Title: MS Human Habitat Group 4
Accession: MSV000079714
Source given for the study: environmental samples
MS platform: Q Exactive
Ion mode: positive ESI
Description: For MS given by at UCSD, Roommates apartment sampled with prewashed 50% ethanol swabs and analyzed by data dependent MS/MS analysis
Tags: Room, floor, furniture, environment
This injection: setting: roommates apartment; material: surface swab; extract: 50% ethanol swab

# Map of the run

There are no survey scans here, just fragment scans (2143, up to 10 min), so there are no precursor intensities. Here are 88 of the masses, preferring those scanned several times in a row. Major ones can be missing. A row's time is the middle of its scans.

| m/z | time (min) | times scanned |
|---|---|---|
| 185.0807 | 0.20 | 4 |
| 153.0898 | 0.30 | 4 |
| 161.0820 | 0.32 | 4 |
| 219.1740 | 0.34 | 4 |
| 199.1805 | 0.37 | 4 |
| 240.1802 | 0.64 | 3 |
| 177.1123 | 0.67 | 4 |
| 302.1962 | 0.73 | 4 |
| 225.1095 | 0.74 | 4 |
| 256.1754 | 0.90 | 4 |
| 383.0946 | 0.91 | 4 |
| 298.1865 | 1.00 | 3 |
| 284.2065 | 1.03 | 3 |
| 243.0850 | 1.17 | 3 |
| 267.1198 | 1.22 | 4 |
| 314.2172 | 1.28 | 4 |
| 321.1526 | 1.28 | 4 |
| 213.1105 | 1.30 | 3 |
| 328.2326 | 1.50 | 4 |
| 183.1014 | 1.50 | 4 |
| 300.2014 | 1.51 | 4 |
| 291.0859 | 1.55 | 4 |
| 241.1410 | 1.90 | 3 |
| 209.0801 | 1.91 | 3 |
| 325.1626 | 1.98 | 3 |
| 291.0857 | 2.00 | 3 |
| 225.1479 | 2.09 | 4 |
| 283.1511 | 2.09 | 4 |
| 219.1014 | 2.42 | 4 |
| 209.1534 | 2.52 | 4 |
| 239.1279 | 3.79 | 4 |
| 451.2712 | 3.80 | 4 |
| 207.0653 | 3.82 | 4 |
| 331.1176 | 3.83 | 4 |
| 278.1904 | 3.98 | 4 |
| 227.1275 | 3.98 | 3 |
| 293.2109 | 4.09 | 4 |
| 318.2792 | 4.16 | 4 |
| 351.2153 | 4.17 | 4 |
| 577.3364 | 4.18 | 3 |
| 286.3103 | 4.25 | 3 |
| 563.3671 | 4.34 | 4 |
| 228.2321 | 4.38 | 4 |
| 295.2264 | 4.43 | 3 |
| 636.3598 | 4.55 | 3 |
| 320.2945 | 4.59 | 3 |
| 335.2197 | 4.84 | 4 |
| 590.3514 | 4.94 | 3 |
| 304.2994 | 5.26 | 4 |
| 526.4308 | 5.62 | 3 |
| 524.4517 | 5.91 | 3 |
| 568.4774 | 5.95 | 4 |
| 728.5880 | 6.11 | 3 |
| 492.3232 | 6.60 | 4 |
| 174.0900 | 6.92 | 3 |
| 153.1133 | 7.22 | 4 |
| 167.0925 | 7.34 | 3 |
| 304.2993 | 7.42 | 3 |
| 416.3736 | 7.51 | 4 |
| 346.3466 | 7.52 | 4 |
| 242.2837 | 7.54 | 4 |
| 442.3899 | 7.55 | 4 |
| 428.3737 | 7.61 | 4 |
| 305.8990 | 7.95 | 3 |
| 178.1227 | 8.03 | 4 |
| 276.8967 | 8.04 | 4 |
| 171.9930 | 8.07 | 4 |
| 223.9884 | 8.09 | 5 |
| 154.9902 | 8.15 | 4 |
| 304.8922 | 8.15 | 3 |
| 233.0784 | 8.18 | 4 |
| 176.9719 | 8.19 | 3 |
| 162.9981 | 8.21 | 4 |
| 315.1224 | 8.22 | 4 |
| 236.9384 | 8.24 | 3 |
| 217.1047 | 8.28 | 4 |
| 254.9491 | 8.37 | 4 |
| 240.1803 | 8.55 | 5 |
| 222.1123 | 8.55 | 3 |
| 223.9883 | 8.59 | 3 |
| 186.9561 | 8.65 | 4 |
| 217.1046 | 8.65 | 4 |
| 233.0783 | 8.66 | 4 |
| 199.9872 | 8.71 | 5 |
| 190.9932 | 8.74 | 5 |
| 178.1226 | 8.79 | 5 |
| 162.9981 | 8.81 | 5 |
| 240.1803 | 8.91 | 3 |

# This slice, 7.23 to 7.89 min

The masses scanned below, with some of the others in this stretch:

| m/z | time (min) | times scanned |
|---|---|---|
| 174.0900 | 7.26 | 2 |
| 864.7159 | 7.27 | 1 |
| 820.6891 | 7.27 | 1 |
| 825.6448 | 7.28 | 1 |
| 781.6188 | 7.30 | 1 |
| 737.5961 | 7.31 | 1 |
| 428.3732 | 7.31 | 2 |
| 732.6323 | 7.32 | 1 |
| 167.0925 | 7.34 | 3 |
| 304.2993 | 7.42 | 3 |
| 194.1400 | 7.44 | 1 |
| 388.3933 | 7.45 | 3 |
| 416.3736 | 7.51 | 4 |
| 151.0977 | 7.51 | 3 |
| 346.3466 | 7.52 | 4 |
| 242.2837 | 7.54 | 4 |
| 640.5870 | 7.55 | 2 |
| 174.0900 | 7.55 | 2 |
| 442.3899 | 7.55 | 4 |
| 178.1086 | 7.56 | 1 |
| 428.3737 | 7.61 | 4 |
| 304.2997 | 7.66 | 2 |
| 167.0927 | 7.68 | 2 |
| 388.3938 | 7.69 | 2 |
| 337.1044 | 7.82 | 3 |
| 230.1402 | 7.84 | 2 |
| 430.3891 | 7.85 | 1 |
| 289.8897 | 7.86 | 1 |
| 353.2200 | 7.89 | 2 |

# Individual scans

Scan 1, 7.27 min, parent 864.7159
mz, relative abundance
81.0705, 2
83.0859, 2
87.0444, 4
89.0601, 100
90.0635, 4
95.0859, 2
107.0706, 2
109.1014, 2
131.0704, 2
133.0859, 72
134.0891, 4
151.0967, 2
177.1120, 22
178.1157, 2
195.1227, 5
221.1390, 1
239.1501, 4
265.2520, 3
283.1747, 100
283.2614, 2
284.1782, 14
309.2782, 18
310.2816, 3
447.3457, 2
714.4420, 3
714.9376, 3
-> Small ions: 89.0601 C4H9O2+. Often a marker: 89.0601 (polyethylene glycol unit); isomers are possible.

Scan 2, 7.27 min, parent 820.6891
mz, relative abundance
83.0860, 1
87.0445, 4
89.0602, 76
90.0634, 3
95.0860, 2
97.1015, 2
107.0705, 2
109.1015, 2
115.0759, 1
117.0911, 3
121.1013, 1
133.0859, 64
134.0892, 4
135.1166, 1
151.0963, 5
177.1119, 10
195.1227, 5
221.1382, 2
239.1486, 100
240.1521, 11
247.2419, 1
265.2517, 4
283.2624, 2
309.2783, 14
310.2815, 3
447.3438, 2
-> Small ions: 89.0602 C4H9O2+. Often a marker: 89.0602 (polyethylene glycol unit); isomers are possible.

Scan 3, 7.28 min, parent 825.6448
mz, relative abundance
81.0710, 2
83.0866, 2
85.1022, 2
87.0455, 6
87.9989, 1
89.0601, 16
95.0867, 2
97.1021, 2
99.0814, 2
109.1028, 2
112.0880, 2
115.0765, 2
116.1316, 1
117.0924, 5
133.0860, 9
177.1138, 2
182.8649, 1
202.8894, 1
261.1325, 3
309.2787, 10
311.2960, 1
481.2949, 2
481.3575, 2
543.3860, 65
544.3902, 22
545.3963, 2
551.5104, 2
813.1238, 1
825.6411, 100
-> Small ions: 89.0601 C4H9O2+. Often a marker: 89.0601 (polyethylene glycol unit); isomers are possible.

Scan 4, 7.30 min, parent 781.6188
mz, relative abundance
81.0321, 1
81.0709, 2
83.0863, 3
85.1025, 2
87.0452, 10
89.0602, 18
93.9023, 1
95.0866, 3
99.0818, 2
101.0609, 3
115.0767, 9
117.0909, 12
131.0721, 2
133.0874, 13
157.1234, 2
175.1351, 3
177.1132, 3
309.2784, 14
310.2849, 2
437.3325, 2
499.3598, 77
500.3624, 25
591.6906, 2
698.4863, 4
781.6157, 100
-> Small ions: 117.0909 C6H13O2+, 89.0602 C4H9O2+. Often a marker: 89.0602 (polyethylene glycol unit); isomers are possible.

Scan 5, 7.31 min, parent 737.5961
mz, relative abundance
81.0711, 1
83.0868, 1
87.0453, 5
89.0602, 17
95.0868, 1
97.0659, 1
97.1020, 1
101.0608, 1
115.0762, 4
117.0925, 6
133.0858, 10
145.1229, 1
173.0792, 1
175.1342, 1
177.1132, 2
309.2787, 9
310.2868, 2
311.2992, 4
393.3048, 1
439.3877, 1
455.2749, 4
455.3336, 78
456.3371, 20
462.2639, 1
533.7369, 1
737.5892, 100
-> Small ions: 89.0602 C4H9O2+. Often a marker: 89.0602 (polyethylene glycol unit); isomers are possible.

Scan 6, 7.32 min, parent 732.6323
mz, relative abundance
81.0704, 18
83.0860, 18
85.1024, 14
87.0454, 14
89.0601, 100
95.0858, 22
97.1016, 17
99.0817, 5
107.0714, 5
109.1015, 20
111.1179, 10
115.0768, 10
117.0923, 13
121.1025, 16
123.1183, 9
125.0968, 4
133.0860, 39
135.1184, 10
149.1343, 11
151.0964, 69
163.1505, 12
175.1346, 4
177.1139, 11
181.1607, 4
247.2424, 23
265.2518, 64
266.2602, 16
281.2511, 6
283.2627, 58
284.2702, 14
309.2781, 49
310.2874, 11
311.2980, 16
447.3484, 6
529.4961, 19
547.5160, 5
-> Tentative composition C42H86NO8+. Estimated probability 0.50.
Peaks:
309.2781 C20H37O2+
283.2627 C18H35O2+
265.2518 C18H33O+
247.2424 C18H31+
151.0964 C6H15O4+
125.0968 C8H13O+
109.1015 C8H13+
97.1016 C7H13+
95.0858 C7H11+
83.0860 C6H11+
81.0704 C6H9+

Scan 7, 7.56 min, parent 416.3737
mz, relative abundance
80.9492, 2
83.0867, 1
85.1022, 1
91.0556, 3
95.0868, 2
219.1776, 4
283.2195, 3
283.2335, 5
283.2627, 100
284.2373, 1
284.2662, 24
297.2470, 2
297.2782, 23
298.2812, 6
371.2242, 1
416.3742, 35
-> Candidate ion formulas, none certain: C24H50NO4+ 0.57. Under C24H50NO4+: fragment formulas: 297.2782 C19H37O2+, 283.2627 C18H35O2+.

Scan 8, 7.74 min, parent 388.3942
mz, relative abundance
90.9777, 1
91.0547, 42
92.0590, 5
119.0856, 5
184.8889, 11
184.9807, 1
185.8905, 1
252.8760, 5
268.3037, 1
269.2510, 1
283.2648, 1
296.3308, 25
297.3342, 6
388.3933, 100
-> Candidate ion formulas, none certain: C27H50N+ 0.75. Under C27H50N+: assigned product ions: 296.3308 C20H42N+, 119.0856 C9H11+, 91.0547 C7H7+.

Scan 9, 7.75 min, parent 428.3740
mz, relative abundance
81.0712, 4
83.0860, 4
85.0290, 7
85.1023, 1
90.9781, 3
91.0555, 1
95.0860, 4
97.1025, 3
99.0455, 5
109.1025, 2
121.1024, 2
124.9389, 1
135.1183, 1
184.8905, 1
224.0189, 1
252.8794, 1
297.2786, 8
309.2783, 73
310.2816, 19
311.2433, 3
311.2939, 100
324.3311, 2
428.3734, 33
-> [M]+ of C25H50NO4; a weak lead is CCCCCCCCC=CCCCCCCCC(=O)OCC[N+](C)(CCO)CCO or something close to it. A better scan would help confirm this. Estimated probability 0.50.
Peaks:
428.3734 precursor
311.2939 C20H39O2+
309.2783 C20H37O2+
297.2786 C19H37O2+
95.0860 C7H11+
85.0290 C4H5O2+

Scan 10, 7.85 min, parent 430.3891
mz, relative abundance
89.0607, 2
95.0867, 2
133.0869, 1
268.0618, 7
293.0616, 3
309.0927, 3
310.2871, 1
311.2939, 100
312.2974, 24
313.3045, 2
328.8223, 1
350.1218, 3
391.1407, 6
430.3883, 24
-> [M]+ of C25H52NO4; a weak lead is bis(2-hydroxyethyl)-methyl-(2-octadecanoyloxyethyl)azanium, CCCCCCCCCCCCCCCCCC(=O)OCC[N+](C)(CCO)CCO or something close to it. A better scan would help confirm this. Estimated probability 0.56.
Peaks:
430.3883 precursor
311.2939 C20H39O2+

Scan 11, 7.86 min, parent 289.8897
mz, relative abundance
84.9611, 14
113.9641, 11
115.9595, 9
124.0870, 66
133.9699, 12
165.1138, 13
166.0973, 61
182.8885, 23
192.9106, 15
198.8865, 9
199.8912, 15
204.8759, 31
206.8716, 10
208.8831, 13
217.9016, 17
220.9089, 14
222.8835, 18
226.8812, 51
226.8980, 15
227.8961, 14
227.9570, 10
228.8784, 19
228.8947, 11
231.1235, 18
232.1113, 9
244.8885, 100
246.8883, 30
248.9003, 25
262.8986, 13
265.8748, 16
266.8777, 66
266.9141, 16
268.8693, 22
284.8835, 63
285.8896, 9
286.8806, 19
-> Reads as inorganic or metal-containing ion. Estimated probability 0.80.

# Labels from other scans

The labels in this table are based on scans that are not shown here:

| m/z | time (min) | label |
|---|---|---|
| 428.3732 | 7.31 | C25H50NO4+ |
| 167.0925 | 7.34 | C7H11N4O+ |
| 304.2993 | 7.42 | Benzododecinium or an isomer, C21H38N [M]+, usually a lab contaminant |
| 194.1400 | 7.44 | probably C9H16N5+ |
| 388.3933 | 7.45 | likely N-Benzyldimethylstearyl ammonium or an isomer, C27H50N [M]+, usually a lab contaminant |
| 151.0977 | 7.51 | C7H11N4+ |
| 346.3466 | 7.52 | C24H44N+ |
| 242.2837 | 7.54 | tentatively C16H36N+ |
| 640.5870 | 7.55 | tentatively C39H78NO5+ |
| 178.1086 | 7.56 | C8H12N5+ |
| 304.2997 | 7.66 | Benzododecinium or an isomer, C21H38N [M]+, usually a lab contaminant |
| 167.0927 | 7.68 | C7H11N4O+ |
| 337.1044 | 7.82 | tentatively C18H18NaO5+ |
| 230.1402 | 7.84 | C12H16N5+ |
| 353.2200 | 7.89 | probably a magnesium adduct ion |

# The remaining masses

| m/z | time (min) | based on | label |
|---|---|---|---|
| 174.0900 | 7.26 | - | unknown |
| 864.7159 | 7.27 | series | likely an ethoxylated polymer, one of a series 44.026 Da apart in neutral mass |
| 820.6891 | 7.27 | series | likely an ethoxylated polymer, one of a series 44.026 Da apart in neutral mass |
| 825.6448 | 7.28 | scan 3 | unknown |
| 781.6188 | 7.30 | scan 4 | unknown |
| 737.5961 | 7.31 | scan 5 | unknown |
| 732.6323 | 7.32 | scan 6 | tentatively C42H86NO8+ |
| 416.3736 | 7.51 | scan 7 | unknown |
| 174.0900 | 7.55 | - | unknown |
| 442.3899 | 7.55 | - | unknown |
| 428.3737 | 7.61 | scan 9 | tentatively CCCCCCCCC=CCCCCCCCC(=O)OCC[N+](C)(CCO)CCO or an isomer, C25H50NO4 [M]+, usually a lab contaminant |
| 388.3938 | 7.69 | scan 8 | unknown |
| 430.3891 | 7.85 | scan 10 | tentatively bis(2-hydroxyethyl)-methyl-(2-octadecanoyloxyethyl)azanium or an isomer, C25H52NO4 [M]+, usually a lab contaminant |
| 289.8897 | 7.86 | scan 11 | probably an inorganic or metal-containing ion |